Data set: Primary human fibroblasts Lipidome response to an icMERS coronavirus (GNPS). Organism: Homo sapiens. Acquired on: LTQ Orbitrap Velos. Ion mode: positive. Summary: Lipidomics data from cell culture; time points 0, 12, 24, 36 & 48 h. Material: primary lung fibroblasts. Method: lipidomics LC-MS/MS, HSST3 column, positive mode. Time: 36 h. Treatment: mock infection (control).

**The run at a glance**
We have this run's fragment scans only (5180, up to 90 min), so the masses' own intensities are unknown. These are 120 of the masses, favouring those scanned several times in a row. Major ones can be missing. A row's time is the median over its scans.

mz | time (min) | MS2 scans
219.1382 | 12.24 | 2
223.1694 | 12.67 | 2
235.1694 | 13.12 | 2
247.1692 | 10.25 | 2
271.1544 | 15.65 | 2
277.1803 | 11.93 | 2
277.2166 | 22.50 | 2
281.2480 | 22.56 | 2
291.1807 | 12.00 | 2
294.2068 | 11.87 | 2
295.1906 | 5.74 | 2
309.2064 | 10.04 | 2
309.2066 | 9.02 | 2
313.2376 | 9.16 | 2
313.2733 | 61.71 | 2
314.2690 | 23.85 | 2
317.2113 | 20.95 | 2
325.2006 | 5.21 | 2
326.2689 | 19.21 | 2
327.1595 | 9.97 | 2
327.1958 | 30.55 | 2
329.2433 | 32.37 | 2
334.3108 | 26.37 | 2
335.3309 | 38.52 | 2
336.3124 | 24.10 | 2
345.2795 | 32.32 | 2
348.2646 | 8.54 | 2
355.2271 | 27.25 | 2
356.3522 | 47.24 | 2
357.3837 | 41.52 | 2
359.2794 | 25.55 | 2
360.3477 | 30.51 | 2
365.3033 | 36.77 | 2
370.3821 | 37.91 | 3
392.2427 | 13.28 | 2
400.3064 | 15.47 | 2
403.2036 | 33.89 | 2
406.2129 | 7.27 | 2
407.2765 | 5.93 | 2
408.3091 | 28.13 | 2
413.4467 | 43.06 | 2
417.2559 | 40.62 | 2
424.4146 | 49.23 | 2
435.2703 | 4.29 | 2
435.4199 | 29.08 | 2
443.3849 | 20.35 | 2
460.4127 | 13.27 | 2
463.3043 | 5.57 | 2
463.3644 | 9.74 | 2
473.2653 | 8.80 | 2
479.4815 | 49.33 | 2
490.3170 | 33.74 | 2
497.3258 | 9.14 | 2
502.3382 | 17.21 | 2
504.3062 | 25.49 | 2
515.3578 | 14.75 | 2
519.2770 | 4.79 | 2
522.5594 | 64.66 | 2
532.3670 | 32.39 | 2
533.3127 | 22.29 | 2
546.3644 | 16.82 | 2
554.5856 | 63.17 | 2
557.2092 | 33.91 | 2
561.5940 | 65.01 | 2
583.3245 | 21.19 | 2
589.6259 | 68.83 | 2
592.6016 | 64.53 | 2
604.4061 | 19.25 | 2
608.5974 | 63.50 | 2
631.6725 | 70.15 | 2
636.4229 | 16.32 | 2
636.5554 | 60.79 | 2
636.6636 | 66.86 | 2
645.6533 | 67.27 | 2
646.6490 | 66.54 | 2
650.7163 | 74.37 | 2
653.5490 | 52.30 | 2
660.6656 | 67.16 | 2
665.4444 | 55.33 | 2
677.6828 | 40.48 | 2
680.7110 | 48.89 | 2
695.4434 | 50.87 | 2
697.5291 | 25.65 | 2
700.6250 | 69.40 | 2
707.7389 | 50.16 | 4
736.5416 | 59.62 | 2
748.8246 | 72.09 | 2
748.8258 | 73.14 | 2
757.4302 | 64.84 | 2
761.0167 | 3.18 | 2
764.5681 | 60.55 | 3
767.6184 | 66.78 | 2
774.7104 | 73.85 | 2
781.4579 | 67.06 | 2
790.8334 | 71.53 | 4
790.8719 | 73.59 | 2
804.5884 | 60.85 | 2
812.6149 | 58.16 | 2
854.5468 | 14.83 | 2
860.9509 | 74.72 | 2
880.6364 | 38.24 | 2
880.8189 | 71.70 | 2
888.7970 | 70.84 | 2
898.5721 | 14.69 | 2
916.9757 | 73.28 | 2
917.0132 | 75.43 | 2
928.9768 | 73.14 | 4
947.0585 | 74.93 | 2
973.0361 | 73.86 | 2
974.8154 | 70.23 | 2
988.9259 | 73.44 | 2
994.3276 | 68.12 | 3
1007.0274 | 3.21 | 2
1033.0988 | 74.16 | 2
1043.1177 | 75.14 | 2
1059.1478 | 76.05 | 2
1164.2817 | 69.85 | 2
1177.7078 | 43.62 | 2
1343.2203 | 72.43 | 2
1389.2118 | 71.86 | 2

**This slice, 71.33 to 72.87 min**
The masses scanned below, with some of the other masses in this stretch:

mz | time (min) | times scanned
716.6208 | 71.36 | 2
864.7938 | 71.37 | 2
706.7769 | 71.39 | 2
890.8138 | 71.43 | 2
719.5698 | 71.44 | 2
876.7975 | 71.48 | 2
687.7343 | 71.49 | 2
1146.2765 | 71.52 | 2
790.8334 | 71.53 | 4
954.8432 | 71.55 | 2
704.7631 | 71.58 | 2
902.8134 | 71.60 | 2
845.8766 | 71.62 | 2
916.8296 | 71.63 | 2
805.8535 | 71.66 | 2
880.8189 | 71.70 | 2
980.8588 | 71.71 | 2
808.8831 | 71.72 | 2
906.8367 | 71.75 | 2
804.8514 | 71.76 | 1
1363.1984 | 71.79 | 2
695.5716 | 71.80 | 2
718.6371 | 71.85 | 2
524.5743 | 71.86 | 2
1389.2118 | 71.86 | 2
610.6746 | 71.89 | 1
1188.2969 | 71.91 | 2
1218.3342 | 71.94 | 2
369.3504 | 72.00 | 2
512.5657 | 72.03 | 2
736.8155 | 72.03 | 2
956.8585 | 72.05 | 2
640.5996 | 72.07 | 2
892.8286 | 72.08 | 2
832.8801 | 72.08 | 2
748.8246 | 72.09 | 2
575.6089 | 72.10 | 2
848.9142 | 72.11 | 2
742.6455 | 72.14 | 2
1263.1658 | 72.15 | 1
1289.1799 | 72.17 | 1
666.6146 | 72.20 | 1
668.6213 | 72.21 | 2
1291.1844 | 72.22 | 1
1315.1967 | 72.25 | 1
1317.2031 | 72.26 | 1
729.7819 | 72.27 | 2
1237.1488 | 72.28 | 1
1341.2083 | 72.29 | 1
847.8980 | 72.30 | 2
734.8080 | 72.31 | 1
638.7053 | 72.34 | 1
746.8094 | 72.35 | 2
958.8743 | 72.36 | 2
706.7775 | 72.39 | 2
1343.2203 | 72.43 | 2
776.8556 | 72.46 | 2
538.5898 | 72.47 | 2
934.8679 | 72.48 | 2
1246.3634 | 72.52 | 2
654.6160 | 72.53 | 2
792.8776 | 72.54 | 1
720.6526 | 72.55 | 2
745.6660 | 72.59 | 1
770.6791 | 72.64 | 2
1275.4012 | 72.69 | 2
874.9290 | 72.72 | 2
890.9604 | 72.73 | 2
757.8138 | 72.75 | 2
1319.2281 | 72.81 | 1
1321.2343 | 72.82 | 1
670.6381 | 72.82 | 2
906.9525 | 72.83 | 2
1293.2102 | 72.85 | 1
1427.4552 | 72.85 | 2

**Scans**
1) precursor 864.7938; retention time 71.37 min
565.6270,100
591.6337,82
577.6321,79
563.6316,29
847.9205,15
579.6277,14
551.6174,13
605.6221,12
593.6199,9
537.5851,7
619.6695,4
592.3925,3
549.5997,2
Composition C54H106NO6+; not identified further. A better scan would help confirm this.
Peak formulas, by exact mass: m/z 565.6270 C39H81O+ | m/z 577.6321 C40H81O+ | m/z 593.6199 C40H81O2+ | m/z 605.6221 C41H81O2+

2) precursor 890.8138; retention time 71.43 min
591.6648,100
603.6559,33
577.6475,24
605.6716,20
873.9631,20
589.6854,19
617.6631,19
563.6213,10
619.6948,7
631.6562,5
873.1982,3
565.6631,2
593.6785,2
Composition C56H108NO6+; not identified further. Class: Glycerolipids. A better scan would help confirm this.
Peak formulas, by exact mass: m/z 617.6631 C43H85O+

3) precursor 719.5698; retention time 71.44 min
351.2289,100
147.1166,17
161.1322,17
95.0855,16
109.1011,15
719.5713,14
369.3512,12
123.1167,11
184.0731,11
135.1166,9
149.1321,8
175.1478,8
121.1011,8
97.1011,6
Probably CE 22:6, C49H76O2, as [M+Na]+.
Peak formulas, by exact mass: m/z 95.0855 C7H11+ | m/z 97.1011 C7H13+ | m/z 109.1011 C8H13+ | m/z 121.1011 C9H13+ | m/z 123.1167 C9H15+ | m/z 135.1166 C10H15+ | m/z 147.1166 C11H15+ | m/z 149.1321 C11H17+ | m/z 161.1322 C12H17+ | m/z 175.1478 C13H19+ | m/z 351.2289 C22H32NaO2+ | m/z 719.5713 C49H76NaO2+ precursor

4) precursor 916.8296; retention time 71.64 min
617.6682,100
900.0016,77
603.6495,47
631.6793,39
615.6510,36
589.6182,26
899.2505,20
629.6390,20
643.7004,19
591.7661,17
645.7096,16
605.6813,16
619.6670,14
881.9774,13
Tentative composition C58H110NO6+.

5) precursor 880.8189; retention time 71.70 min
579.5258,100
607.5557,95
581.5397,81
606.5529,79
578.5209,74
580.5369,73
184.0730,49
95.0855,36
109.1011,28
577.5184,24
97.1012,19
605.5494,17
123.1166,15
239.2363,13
Fragments with one fitting formula: 123.1166 C9H15+, 109.1011 C8H13+, 97.1012 C7H13+, 95.0855 C7H11+. No formula scored well. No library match.

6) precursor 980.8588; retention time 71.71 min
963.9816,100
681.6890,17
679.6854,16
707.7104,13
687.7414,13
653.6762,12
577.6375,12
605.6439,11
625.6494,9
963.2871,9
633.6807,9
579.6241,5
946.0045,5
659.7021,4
Tentative composition C63H114NO6+.

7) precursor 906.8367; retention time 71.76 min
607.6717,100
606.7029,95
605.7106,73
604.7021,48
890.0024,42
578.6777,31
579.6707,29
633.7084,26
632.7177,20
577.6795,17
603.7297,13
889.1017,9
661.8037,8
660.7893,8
Tentative composition C57H110NO6+. What was isolated is the M+2 isotope of that ion.

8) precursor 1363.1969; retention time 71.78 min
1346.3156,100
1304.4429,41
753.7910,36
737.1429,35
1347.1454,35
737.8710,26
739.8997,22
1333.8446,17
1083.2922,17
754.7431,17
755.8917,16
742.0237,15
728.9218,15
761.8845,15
Tentative composition C94H156NO4+. This ion alone may not settle the call. Much of the strong signal is not assigned to this ion.

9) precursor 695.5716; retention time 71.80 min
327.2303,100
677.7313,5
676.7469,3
Probably CE 20:4, C47H76O2, as [M+Na]+. A better scan would help confirm this.

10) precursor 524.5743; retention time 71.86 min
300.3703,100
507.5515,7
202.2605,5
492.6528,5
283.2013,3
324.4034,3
Composition C35H74NO+; not identified further. A better scan would help confirm this.

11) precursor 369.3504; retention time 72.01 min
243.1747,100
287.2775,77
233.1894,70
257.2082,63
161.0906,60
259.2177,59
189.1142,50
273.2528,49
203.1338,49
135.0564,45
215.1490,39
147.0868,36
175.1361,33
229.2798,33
Composition C27H45+; not identified further. A better scan would help confirm this. Much of the strong signal is not assigned to this ion.

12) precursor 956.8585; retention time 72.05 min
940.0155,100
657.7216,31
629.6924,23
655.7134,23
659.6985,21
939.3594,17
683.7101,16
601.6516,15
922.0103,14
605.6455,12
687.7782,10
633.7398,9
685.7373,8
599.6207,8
Tentative composition C61H114NO6+.

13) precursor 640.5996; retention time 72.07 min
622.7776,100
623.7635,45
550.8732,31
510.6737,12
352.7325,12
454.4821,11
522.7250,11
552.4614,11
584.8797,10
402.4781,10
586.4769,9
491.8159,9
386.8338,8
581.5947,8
Tentative composition C43H78NO2+. A better scan would help confirm this.

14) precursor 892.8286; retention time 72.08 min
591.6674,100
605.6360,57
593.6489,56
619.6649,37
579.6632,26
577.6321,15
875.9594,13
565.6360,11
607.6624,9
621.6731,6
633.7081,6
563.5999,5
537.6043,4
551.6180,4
Tentative composition C56H110NO6+. A better scan would help confirm this.
Peak formulas, by exact mass: m/z 577.6321 C40H81O+

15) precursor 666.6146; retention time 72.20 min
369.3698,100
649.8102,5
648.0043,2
Tentative composition C45H80NO2+. A better scan would help confirm this.
Peak formulas, by exact mass: m/z 369.3698 C24H49O2+

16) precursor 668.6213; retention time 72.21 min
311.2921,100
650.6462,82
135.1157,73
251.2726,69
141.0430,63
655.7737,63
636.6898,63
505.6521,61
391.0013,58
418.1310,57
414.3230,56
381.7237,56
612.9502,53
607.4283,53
Tentative composition C41H82NO5+. A better scan would help confirm this.

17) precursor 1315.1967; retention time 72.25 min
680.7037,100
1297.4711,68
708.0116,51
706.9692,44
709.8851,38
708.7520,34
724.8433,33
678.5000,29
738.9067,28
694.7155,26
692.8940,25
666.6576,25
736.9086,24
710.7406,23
Tentative composition C90H156NO4+. This ion alone may not settle the call. Much of the strong signal is not assigned to this ion.

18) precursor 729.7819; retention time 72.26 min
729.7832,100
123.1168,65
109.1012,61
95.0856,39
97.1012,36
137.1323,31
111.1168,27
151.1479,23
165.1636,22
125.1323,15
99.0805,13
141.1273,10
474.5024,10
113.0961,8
Ranked ion formulas (unconfirmed): C51H101O+ 0.60. The first would be C51H100O as [M+H]+. If C51H101O+: assigned ions: 165.1636 C12H21+, 151.1479 C11H19+, 141.1273 C9H17O+, 137.1323 C10H17+, 125.1323 C9H17+, 123.1168 C9H15+, 113.0961 C7H13O+, 111.1168 C8H15+, 109.1012 C8H13+, 99.0805 C6H11O+, 97.1012 C7H13+, 95.0856 C7H11+. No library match.

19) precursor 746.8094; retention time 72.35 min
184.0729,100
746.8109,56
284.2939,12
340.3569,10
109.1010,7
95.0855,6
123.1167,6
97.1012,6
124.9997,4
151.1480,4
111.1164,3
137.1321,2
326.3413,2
Fragments with one fitting formula: 123.1167 C9H15+, 109.1010 C8H13+, 97.1012 C7H13+, 95.0855 C7H11+. No formula scored well. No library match.

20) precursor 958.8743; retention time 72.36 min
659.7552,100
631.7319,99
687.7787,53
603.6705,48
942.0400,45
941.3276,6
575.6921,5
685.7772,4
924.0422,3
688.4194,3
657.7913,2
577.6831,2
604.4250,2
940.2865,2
Composition C61H116NO6+; not identified further. A better scan would help confirm this.

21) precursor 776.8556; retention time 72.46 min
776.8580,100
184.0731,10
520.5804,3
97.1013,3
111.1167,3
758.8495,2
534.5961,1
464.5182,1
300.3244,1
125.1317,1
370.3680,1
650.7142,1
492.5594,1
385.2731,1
Fragments with one fitting formula: 125.1317 C9H17+, 111.1167 C8H15+, 97.1013 C7H13+. No formula scored well. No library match.

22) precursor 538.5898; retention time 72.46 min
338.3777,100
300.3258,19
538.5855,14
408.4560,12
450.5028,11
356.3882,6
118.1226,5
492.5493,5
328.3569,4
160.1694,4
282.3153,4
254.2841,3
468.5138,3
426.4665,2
Likely formula C36H75NO ([M+H]+, ion C36H76NO+).
Peak formulas, by exact mass: m/z 118.1226 C6H16NO+ | m/z 160.1694 C9H22NO+ | m/z 300.3258 C19H42NO+ | m/z 328.3569 C21H46NO+ | m/z 338.3777 C23H48N+ | m/z 356.3882 C23H50NO+ | m/z 408.4560 C28H58N+ | m/z 450.5028 C31H64N+ (loss of C5H12O) | m/z 492.5493 C34H70N+ (loss of C2H6O) | m/z 538.5855 C36H76NO+ precursor

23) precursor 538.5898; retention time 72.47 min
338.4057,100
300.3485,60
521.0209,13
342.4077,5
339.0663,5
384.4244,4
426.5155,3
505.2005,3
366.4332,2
Composition C36H76NO+; not identified further. A better scan would help confirm this. Much of the strong signal is not assigned to this ion.

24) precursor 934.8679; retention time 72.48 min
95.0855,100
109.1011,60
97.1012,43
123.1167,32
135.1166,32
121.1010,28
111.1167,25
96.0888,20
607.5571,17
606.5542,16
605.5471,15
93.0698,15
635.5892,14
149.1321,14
Tentative composition C59H114NO6+.

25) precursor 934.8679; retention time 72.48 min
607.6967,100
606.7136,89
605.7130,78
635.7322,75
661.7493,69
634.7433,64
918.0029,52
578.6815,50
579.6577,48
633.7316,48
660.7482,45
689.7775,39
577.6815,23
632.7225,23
Tentative composition C59H114NO6+. What was isolated is the M+2 isotope of that ion.

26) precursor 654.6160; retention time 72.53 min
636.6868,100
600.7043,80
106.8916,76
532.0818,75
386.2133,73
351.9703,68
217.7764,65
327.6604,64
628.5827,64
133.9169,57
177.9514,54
Tentative composition C44H80NO2+. A better scan would help confirm this.

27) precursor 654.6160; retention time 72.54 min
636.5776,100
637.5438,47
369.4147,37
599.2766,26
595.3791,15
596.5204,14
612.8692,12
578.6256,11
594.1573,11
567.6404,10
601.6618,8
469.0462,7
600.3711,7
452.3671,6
Tentative composition C44H80NO2+. A better scan would help confirm this.

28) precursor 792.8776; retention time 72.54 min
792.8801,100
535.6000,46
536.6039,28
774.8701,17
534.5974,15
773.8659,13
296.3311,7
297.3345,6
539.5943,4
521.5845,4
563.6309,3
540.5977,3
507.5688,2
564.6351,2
Tentative composition C54H112NO+. What was isolated is the M+2 isotope of that ion.

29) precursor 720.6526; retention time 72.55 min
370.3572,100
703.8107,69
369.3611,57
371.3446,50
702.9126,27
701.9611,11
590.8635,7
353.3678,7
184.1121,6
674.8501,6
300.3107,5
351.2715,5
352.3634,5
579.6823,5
Tentative composition C45H86NO5+. A better scan would help confirm this.
Peak formulas, by exact mass: m/z 184.1121 C13H14N+ | m/z 370.3572 C27H46+•

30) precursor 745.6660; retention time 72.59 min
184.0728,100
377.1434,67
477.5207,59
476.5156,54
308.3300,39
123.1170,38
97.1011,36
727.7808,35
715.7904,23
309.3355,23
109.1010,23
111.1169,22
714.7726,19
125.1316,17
Fragments with one fitting formula: 125.1316 C9H17+, 123.1170 C9H15+, 111.1169 C8H15+, 109.1010 C8H13+, 97.1011 C7H13+. No formula scored well. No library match.

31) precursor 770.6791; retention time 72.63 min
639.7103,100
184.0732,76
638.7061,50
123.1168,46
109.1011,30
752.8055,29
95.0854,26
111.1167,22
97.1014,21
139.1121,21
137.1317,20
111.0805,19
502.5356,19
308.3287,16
Fragments with one fitting formula: 123.1168 C9H15+, 111.1167 C8H15+, 109.1011 C8H13+, 97.1014 C7H13+, 95.0854 C7H11+. No formula scored well. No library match.

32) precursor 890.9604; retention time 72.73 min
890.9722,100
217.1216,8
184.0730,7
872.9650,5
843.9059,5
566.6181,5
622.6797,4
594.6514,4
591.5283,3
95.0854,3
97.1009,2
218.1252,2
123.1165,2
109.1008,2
Fragments with one fitting formula: 123.1165 C9H15+, 109.1008 C8H13+, 97.1009 C7H13+, 95.0854 C7H11+. No formula scored well. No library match.

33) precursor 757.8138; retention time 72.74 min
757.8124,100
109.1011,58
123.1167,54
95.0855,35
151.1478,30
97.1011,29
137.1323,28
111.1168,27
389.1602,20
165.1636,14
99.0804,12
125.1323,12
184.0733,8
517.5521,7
Ranked ion formulas (unconfirmed): C53H105O+ 0.68. The first would be C53H104O as [M+H]+. If C53H105O+: assigned ions: 165.1636 C12H21+, 151.1478 C11H19+, 137.1323 C10H17+, 125.1323 C9H17+, 123.1167 C9H15+, 111.1168 C8H15+, 109.1011 C8H13+, 99.0804 C6H11O+, 97.1011 C7H13+, 95.0855 C7H11+. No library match.

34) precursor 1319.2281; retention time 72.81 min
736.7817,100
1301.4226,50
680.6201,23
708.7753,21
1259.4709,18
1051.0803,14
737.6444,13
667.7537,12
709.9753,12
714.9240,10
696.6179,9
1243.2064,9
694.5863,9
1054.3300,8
Tentative composition C90H160NO4+. This ion alone may not settle the call. Much of the strong signal is not assigned to this ion.

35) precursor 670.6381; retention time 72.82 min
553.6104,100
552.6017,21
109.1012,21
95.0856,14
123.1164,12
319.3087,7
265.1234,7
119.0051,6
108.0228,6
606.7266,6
Tentative composition C45H82NO2+. What was isolated is the M+2 isotope of that ion.

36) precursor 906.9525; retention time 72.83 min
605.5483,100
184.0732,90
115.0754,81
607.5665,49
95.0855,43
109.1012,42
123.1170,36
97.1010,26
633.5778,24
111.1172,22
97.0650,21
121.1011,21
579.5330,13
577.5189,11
Fragments with one fitting formula: 123.1170 C9H15+, 121.1011 C9H13+, 111.1172 C8H15+, 109.1012 C8H13+, 97.1010 C7H13+, 95.0855 C7H11+. No formula scored well. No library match.

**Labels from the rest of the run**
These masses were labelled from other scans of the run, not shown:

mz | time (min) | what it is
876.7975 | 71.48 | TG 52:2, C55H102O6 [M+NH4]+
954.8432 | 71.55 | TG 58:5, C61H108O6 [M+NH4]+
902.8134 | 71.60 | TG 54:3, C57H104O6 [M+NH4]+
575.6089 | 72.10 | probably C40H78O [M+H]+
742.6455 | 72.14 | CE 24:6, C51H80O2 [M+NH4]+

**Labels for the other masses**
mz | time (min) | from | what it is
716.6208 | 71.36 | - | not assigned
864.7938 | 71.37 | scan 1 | probably C54H106NO6+
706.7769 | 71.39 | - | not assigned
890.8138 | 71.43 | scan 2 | probably C56H108NO6+
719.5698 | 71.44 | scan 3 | likely CE 22:6, C49H76O2 [M+Na]+
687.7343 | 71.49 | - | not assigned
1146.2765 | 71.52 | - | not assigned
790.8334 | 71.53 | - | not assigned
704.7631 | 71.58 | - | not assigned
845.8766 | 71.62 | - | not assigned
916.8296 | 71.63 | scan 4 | tentatively C58H110NO6+
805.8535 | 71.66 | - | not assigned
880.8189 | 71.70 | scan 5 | not assigned
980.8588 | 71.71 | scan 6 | tentatively C63H114NO6+
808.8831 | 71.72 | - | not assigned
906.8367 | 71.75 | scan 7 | perhaps an isotope peak of C57H110NO6+
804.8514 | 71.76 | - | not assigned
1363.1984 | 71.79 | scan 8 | tentatively C94H156NO4+ (the spectrum may be mixed)
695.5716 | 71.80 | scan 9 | likely CE 20:4, C47H76O2 [M+Na]+
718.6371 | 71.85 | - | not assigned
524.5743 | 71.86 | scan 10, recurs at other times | probably C35H74NO+ (perhaps background, or a peak's tail)
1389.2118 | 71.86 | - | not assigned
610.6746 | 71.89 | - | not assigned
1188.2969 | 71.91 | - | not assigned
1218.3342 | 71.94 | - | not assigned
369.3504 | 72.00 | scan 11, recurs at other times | probably C27H45+ (the spectrum may be mixed) (perhaps background, or a peak's tail)
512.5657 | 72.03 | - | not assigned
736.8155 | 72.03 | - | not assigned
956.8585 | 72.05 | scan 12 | tentatively C61H114NO6+
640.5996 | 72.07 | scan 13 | tentatively C43H78NO2+
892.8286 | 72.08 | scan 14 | tentatively C56H110NO6+
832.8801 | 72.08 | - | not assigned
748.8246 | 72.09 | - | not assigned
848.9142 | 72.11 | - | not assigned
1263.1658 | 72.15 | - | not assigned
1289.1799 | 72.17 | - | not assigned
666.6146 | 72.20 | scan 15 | tentatively C45H80NO2+
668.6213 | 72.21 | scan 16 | tentatively C41H82NO5+
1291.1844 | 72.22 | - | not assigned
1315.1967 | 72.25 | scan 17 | tentatively C90H156NO4+ (the spectrum may be mixed)
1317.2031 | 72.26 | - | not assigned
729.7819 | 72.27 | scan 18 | not assigned
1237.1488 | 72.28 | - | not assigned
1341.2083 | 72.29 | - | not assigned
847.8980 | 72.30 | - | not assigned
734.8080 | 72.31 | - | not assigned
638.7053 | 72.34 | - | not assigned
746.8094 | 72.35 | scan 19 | not assigned
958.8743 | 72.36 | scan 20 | probably C61H116NO6+
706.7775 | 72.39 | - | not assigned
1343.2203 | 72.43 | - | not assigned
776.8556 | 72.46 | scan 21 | not assigned
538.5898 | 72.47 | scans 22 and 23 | probably C36H75NO [M+H]+
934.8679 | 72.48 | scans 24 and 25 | perhaps an isotope peak of C59H114NO6+
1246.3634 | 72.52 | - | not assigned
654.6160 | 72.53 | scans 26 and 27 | tentatively C44H80NO2+
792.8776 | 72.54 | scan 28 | perhaps an isotope peak of C54H112NO+
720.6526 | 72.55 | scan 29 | tentatively C45H86NO5+
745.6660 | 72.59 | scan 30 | not assigned
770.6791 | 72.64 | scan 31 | not assigned
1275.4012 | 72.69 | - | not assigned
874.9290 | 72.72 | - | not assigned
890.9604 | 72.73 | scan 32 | not assigned
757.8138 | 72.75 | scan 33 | not assigned
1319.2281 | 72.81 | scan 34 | tentatively C90H160NO4+ (the spectrum may be mixed)
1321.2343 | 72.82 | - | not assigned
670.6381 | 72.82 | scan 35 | perhaps an isotope peak of C45H82NO2+
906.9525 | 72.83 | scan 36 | not assigned
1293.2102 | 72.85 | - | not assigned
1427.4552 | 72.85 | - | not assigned